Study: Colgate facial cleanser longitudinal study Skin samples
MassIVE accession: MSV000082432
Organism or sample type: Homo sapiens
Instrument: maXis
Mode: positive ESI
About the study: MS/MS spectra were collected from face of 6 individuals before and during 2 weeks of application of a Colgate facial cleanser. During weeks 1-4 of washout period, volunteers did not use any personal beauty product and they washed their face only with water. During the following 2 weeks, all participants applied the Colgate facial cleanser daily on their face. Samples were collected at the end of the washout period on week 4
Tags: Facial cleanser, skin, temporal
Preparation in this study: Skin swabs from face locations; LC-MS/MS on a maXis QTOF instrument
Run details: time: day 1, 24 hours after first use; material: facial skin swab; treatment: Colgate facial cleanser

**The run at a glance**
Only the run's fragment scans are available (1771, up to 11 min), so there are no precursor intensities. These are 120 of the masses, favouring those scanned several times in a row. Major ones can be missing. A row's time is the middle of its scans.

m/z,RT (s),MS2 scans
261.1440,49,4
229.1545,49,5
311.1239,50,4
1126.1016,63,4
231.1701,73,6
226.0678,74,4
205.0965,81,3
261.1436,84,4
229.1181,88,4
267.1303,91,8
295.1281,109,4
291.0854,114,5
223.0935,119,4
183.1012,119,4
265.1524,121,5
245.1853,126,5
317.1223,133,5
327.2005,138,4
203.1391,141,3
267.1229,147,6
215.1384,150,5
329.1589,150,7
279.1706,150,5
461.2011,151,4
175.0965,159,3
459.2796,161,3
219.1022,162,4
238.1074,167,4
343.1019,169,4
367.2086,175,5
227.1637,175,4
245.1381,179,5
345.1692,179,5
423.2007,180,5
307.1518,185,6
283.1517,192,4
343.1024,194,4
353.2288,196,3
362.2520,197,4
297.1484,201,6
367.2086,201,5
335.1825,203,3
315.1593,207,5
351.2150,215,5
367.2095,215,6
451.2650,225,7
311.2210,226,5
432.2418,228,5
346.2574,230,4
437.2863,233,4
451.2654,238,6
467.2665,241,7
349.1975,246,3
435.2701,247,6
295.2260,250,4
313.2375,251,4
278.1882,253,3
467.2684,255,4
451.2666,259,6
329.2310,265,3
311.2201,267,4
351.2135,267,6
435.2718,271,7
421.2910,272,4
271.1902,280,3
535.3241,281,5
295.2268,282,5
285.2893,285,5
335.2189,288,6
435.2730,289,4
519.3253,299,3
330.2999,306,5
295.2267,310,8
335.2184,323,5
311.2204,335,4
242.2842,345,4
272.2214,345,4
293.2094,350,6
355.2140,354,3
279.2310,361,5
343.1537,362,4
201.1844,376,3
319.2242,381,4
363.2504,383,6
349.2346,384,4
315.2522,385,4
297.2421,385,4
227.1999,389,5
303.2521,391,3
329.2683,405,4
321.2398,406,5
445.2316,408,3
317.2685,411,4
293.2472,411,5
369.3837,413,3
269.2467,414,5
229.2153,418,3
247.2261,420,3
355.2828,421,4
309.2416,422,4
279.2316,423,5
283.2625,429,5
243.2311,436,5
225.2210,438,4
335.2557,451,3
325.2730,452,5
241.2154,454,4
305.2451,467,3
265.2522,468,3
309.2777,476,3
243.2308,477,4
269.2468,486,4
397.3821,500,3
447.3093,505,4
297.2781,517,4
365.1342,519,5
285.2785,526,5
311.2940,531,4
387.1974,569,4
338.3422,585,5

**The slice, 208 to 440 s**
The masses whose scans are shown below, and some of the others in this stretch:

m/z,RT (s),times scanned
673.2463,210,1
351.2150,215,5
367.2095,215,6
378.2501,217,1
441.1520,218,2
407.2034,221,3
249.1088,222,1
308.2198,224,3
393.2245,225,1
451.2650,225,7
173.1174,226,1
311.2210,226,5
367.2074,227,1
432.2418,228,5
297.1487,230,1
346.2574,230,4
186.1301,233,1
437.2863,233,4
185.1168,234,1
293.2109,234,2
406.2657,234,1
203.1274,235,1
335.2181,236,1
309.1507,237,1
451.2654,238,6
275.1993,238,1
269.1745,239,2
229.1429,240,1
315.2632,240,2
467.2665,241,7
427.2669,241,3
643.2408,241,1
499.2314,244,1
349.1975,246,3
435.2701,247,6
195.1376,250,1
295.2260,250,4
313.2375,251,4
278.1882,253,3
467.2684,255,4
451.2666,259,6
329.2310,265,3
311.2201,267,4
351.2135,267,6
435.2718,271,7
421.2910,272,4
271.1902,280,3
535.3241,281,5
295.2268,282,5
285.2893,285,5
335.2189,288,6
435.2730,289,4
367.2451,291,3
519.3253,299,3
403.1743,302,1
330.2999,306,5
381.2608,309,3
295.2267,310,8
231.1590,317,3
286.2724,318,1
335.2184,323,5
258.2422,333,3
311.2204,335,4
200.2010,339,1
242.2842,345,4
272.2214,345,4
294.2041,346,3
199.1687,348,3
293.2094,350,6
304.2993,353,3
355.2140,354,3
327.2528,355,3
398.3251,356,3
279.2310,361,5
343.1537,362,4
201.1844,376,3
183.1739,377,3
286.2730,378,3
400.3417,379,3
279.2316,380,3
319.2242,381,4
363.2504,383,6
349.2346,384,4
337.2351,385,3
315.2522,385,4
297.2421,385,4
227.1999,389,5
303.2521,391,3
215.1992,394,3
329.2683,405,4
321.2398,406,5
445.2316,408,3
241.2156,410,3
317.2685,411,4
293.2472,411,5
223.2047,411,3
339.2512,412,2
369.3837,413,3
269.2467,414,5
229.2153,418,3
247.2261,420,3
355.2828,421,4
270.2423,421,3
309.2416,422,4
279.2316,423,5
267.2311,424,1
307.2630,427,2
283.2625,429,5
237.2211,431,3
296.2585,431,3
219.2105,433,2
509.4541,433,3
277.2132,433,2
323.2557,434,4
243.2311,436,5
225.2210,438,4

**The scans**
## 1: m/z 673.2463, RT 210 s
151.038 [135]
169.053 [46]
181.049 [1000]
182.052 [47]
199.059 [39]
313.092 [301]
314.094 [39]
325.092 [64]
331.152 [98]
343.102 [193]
The ion is C34H41O14+.
Assigned peaks: 151.038 C8H7O3+ | 181.049 C9H9O4+ | 313.092 C14H17O8+ | 325.092 C15H17O8+ | 331.152 C19H23O5+ | 343.102 C15H19O9+

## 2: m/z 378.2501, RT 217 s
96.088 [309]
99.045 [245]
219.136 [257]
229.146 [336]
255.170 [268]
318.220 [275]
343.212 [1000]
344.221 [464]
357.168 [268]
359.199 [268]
Losses from the precursor: H2O + NH3 to 343.212. Fragments with one fitting formula: 99.045 C5H7O2+.

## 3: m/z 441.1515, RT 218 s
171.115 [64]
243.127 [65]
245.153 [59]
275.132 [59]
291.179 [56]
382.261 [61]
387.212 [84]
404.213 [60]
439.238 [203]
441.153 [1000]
Ion formula probably C22H26NaO8+. This scan alone may not settle the call.

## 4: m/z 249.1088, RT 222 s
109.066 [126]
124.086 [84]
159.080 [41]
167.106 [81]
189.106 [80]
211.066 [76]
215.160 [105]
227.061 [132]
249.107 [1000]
The ion is C12H18NaO4+. This scan alone may not settle the call.

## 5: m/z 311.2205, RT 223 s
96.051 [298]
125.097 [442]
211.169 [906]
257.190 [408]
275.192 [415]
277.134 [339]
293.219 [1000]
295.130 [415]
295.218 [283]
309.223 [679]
Losses from the precursor: 3 H2O to 257.190.

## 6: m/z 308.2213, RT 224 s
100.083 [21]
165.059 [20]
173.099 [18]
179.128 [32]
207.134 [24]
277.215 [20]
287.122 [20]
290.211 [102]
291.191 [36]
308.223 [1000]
Ion C18H30NO3+, likely [M+H]+ of C18H29NO3; structure open.

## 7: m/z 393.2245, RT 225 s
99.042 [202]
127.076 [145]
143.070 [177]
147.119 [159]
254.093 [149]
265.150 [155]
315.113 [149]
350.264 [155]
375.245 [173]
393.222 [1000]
Ion formula probably C20H34NaO6+.

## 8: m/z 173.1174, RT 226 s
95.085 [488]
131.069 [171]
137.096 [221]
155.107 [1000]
Ion C9H17O3+, likely [M+H]+ of C9H16O3; structure open.
Assigned peaks: 95.085 C7H11+ loss of C2H6O3 | 131.069 C6H11O3+ loss of C3H6 | 137.096 C9H13O+ loss of 2 H2O | 155.107 C9H15O2+ loss of H2O

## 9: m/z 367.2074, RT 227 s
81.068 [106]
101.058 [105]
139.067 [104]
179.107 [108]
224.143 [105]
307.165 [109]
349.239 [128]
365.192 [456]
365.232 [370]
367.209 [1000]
Elutes with scan 8, and the two masses fit one molecule, C9H16O3, as [M+H]+ there and [2M+Na]+ here. The ion is then C18H32NaO6+.

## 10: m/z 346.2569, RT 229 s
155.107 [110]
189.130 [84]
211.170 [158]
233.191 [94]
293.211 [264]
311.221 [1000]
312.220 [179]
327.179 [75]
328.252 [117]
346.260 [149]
The ion is C18H36NO5+. This scan alone may not settle the call.
Assigned peaks: 155.107 C9H15O2+ loss of C9H21NO3 | 211.170 C13H23O2+ loss of C5H13NO3 | 293.211 C18H29O3+ loss of 2 H2O + NH3 | 311.221 C18H31O4+ loss of H2O + NH3 | 346.260 C18H36NO5+ precursor

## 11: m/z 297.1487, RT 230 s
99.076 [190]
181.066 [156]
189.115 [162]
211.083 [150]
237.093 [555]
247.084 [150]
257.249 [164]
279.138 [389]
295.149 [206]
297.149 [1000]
Ion formula probably C19H21O3+. Some main peaks are unassigned, so the spectrum may be mixed.

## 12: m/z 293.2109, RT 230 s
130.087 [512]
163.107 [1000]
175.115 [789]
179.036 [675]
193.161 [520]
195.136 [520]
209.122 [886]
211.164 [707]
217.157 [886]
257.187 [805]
Ion formula probably C18H29O3+. Some main peaks are unassigned, so the spectrum may be mixed.

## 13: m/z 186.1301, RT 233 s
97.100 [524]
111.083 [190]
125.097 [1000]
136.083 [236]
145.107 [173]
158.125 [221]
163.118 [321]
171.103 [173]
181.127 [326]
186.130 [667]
Fragments with one fitting formula: 97.100 C7H13+.

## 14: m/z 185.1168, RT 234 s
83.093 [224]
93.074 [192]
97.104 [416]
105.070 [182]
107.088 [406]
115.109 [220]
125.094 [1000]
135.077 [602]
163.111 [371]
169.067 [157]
Ion C10H17O3+, likely [M+H]+ of C10H16O3; structure open. Some main peaks are unassigned, so the spectrum may be mixed.

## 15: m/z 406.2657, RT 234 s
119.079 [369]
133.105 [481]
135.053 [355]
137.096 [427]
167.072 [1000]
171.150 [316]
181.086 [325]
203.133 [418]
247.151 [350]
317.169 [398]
Fragments with one fitting formula: 171.150 C9H19N2O+.

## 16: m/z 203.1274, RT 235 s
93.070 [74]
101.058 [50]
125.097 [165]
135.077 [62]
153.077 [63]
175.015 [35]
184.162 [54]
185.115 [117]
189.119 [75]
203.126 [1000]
[M+H]+ of C10H18O4; best candidate, uncertain: COC(=O)CCCCCCCC(=O)O.

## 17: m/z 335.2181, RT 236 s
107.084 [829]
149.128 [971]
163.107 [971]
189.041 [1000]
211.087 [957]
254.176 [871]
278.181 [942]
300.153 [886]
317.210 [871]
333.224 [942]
Ion formula probably C20H31O4+. This scan alone may not settle the call. Some main peaks are unassigned, so the spectrum may be mixed.

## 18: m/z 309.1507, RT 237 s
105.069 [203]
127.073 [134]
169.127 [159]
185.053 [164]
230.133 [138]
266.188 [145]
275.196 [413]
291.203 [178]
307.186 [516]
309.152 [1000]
No annotation.

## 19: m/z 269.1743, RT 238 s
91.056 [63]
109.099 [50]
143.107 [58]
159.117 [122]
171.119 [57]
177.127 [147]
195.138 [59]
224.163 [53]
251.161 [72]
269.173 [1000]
Ion C15H25O4+, likely [M+H]+ of C15H24O4; structure open.

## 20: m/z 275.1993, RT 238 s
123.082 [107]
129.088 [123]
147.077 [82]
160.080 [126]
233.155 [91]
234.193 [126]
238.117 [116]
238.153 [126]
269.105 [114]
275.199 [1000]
The ion is C18H27O2+. This scan alone may not settle the call.

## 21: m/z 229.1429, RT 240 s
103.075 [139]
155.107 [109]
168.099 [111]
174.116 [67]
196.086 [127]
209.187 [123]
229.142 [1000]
Ion formula probably C12H21O4+. This ion alone may not settle the call.

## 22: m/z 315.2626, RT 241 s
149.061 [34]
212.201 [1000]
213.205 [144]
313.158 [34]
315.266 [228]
[M+H]+ of C17H34N2O3; best candidate, uncertain: 2-[3-(decanoylamino)propyl-dimethylazaniumyl]acetate, CCCCCCCCCC(=O)NCCC[N+](C)(C)CC(=O)[O-].
Candidates for C17H34N2O3 [M+H]+, with the chance of each: 0.54 2-[3-(decanoylamino)propyl-dimethylazaniumyl]acetate, CCCCCCCCCC(=O)NCCC[N+](C)(C)CC(=O)[O-] | 0.46 none of these
Assigned peaks: 212.201 C13H26NO+ loss of C4H9NO2 | 315.266 C17H35N2O3+ precursor

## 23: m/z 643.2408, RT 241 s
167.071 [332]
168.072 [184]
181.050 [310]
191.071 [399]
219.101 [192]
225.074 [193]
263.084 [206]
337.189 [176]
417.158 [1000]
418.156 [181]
Ion formula probably C33H39O13+. This scan alone may not settle the call.
Assigned peaks: 167.071 C9H11O3+ | 181.050 C9H9O4+ | 191.071 C11H11O3+ | 219.101 C13H15O3+ | 225.074 C11H13O5+ | 263.084 C21H11+ | 417.158 C15H29O13+

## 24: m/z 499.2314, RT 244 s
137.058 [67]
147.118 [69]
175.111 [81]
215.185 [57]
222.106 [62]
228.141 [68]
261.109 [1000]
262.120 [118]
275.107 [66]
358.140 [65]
Ion formula probably C26H36NaO8+. This scan alone may not settle the call.
Assigned peaks: 175.111 C12H15O+ | 275.107 C10H20NaO7+

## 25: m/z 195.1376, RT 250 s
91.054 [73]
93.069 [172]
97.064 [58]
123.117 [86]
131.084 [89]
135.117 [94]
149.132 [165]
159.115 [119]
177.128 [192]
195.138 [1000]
The ion is C12H19O2+.
Assigned peaks: 91.054 C7H7+ loss of C5H12O2 | 93.069 C7H9+ loss of C5H10O2 | 97.064 C6H9O+ loss of C6H10O | 123.117 C9H15+ loss of C3H4O2 | 131.084 C10H11+ | 135.117 C10H15+ loss of C2H4O2 | 149.132 C11H17+ loss of CH2O2 | 159.115 C12H15+ loss of 2 H2O | 177.128 C12H17O+ loss of H2O | 195.138 C12H19O2+ precursor

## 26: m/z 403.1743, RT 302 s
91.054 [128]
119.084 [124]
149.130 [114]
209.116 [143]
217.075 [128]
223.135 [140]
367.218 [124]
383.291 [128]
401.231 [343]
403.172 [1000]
Ion formula probably C22H27O7+.

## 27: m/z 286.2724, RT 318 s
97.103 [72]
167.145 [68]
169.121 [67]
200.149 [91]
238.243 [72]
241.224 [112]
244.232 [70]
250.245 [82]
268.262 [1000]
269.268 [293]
Ion C17H36NO2+, likely [M+H]+ of C17H35NO2; structure open.
Assigned peaks: 268.262 C17H34NO+ loss of H2O

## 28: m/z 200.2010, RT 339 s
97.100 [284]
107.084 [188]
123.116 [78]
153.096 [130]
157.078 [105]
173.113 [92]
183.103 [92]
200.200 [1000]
The ion is C12H26NO+.
Assigned peaks: 97.100 C7H13+ loss of C5H13NO | 107.084 C8H11+ | 123.116 C9H15+ | 200.200 C12H26NO+ precursor

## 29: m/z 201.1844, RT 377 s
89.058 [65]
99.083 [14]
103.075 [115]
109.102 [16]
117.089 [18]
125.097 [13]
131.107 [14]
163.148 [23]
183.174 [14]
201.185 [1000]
The ion is C12H25O2+. Possibly formed in the source.
Assigned peaks: 103.075 C5H11O2+ loss of C7H14 | 109.102 C8H13+ | 131.107 C7H15O2+ loss of C5H10 | 183.174 C12H23O+ loss of H2O | 201.185 C12H25O2+ precursor

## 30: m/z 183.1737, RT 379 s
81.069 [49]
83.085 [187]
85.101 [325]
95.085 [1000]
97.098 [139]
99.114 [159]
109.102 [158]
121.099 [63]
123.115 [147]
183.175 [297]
The ion is C12H23O+. Possibly formed in the source.
Assigned peaks: 81.069 C6H9+ loss of C6H14O | 83.085 C6H11+ loss of C6H12O | 85.101 C6H13+ loss of C6H10O | 95.085 C7H11+ loss of C5H12O | 109.102 C8H13+ loss of C4H10O | 123.115 C9H15+ loss of C3H8O | 183.175 C12H23O+ precursor

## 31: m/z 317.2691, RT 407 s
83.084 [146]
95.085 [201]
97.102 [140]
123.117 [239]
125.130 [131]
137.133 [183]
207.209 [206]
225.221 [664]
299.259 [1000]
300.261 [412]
Probably MG 15:0, C18H36O4, as [M+H]+.
Assigned peaks: 95.085 C7H11+ | 123.117 C9H15+ | 137.133 C10H17+ | 207.209 C15H27+ | 225.221 C15H29O+ loss of C3H8O3 | 299.259 C18H35O3+ loss of H2O

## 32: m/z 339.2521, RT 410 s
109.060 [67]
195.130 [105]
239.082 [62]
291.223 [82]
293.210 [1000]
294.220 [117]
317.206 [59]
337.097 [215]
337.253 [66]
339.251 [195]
Elutes with scan 31, and together they fit one molecule, C18H36O4, as [M+H]+ there and [M+Na]+ here. From this scan alone: The ion is C20H35O4+.
Assigned peaks: 293.210 C18H29O3+ loss of C2H6O | 339.251 C20H35O4+ precursor

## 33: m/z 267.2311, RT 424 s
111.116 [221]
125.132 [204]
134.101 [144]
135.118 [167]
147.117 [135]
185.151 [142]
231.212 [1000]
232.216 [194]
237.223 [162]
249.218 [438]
Ion C17H31O2+, likely [M+H]+ of C17H30O2; structure open.
Candidates for C17H30O2 [M+H]+, with the chance of each: 0.12 5-[(Z)-tridec-5-enyl]oxolan-2-one, CCCCCCCC=CCCCCC1CCC(=O)O1 | 0.10 5-[(E)-tridec-4-enyl]oxolan-2-one, CCCCCCCCC=CCCCC1CCC(=O)O1 | 0.03 15-propyl-1-oxacyclopentadec-7-en-2-one, CCCC1CCCCCCC=CCCCCC(=O)O1 | 0.75 none of these
Assigned peaks: 111.116 C8H15+ loss of C9H16O2 | 125.132 C9H17+ loss of C8H14O2 | 231.212 C17H27+ loss of 2 H2O | 249.218 C17H29O+ loss of H2O

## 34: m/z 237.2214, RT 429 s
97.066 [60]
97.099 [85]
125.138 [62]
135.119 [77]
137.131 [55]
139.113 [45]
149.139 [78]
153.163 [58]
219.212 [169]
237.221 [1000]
The ion is C16H29O+. Possibly formed in the source.

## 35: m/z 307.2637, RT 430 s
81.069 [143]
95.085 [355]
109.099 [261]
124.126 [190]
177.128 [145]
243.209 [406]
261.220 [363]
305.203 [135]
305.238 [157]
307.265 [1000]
A weak lead: FA 18:3 ethyl ester, C20H34O2, [M+H]+.

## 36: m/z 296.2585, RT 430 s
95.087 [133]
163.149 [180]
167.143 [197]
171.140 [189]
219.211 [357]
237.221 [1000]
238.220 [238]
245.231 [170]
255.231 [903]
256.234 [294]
Ion formula probably C18H34NO2+. This scan alone may not settle the call.
Assigned peaks: 95.087 C7H11+ | 163.149 C12H19+ loss of C6H15NO2 | 167.143 C11H19O+ loss of C7H15NO | 219.211 C16H27+ loss of C2H7NO2 | 237.221 C16H29O+ loss of C2H5NO | 255.231 C16H31O2+ loss of C2H3N

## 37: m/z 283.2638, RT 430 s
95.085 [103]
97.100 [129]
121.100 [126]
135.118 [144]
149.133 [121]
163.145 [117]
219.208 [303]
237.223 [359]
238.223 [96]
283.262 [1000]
The ion is C18H35O2+. This scan alone may not settle the call.

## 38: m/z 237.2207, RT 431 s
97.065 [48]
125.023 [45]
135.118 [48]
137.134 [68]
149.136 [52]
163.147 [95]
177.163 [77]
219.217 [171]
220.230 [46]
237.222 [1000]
The ion is C16H29O+.

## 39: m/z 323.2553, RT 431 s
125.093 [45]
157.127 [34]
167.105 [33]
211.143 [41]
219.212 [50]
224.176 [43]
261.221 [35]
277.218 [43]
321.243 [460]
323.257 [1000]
The ion is C20H35O3+. This scan alone may not settle the call.

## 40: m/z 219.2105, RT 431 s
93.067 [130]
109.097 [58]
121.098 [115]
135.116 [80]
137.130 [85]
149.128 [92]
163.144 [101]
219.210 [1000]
Ion formula probably C16H27+.

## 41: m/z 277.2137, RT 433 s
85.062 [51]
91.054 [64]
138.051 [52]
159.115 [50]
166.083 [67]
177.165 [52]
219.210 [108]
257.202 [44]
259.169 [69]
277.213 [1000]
Ion formula probably C18H29O2+. This scan alone may not settle the call.

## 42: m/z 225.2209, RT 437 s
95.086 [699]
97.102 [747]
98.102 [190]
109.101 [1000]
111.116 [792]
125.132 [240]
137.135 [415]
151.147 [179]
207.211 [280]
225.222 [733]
The ion is C15H29O+.
Assigned peaks: 95.086 C7H11+ loss of C8H18O | 97.102 C7H13+ loss of C8H16O | 109.101 C8H13+ loss of C7H16O | 111.116 C8H15+ loss of C7H14O | 125.132 C9H17+ loss of C6H12O | 151.147 C11H19+ loss of C4H10O | 207.211 C15H27+ loss of H2O | 225.222 C15H29O+ precursor

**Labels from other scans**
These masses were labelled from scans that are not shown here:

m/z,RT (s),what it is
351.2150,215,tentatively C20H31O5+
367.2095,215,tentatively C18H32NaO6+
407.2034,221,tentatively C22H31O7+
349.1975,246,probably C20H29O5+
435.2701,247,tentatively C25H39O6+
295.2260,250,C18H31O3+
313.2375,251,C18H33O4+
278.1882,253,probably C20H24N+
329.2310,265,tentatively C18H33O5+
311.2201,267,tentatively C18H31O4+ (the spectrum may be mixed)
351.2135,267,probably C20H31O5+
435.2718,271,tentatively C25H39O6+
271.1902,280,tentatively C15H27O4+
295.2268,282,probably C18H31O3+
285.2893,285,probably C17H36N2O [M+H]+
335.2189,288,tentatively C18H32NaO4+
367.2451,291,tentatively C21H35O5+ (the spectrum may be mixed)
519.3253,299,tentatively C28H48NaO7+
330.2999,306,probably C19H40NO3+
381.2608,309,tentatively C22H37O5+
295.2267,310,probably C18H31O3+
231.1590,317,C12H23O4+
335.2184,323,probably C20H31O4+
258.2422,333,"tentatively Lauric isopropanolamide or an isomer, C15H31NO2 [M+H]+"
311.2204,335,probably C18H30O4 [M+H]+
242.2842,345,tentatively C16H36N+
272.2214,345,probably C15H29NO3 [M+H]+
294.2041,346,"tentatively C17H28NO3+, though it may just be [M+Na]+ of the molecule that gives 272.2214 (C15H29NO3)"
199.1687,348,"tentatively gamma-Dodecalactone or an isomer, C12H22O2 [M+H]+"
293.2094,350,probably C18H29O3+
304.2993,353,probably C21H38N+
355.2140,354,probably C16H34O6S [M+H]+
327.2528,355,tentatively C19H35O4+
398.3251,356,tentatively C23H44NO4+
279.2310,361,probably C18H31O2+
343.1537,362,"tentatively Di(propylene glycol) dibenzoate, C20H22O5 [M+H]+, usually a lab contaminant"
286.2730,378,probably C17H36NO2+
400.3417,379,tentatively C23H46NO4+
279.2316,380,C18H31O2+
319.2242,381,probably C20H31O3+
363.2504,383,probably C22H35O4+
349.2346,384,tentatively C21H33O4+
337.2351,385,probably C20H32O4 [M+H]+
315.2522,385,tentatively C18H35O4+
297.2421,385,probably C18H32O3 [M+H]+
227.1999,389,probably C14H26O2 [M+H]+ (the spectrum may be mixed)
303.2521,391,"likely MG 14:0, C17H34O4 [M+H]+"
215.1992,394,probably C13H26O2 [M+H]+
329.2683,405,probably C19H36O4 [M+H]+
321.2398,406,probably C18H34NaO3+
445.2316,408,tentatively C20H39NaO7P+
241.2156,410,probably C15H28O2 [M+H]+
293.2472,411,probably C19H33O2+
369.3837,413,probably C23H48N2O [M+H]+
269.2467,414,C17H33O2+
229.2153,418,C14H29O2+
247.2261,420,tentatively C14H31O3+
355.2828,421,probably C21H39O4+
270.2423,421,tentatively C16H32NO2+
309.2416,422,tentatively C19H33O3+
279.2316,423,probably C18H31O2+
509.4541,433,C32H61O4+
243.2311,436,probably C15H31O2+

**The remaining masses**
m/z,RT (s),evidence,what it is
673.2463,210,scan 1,C34H41O14+
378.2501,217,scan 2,unknown
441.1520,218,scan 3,tentatively C22H26NaO8+
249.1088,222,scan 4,probably C12H18NaO4+
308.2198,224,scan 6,probably C18H29NO3 [M+H]+
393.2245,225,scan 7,tentatively C20H34NaO6+
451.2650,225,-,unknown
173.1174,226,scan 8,probably C9H16O3 [M+H]+
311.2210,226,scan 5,unknown
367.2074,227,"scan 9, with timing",probably [2M+Na]+ of the molecule that gives 173.1174 (C9H16O3)
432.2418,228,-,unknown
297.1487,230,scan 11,tentatively C19H21O3+ (the spectrum may be mixed)
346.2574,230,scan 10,probably C18H36NO5+
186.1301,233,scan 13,unknown
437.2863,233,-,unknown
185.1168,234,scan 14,probably C10H16O3 [M+H]+ (the spectrum may be mixed)
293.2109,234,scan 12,tentatively C18H29O3+ (the spectrum may be mixed)
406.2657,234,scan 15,unknown
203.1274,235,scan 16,"tentatively COC(=O)CCCCCCCC(=O)O, C10H18O4 [M+H]+"
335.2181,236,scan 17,tentatively C20H31O4+ (the spectrum may be mixed)
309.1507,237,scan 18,unknown
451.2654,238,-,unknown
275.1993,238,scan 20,probably C18H27O2+
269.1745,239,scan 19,probably C15H24O4 [M+H]+
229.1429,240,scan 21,tentatively C12H21O4+
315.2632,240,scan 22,"tentatively 2-[3-(decanoylamino)propyl-dimethylazaniumyl]acetate, C17H34N2O3 [M+H]+, usually a lab contaminant"
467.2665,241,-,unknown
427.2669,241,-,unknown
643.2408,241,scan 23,tentatively C33H39O13+
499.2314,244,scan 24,tentatively C26H36NaO8+
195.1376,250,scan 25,C12H19O2+
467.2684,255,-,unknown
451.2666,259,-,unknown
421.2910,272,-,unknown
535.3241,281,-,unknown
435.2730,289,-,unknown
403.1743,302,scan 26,tentatively C22H27O7+
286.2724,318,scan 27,probably C17H35NO2 [M+H]+
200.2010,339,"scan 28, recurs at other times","C12H26NO+ (perhaps background, or a peak's tail)"
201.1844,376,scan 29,C12H25O2+
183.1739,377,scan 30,C12H23O+
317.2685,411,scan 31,"likely MG 15:0, C18H36O4 [M+H]+"
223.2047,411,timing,probably [M+H-H2O]+ of the molecule that gives 241.2156 (C15H28O2)
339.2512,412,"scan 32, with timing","C20H35O4+, though it may just be [M+Na]+ of the molecule that gives 317.2685 (likely MG 15:0)"
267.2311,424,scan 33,probably C17H30O2 [M+H]+
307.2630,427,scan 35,"tentatively FA 18:3 ethyl ester, C20H34O2 [M+H]+"
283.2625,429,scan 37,probably C18H35O2+
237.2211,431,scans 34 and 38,probably C16H29O+
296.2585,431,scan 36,tentatively C18H34NO2+
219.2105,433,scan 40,tentatively C16H27+
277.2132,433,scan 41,tentatively C18H29O2+
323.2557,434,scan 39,probably C20H35O3+
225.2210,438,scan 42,C15H29O+

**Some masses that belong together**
- At 226 s, 2 masses probably come from one molecule, C9H16O3: 173.1174 [M+H]+ and 367.2074 [2M+Na]+.
- At 410 s, 2 masses probably come from one molecule, C15H28O2: 241.2156 [M+H]+ and 223.2047 [M+H-H2O]+.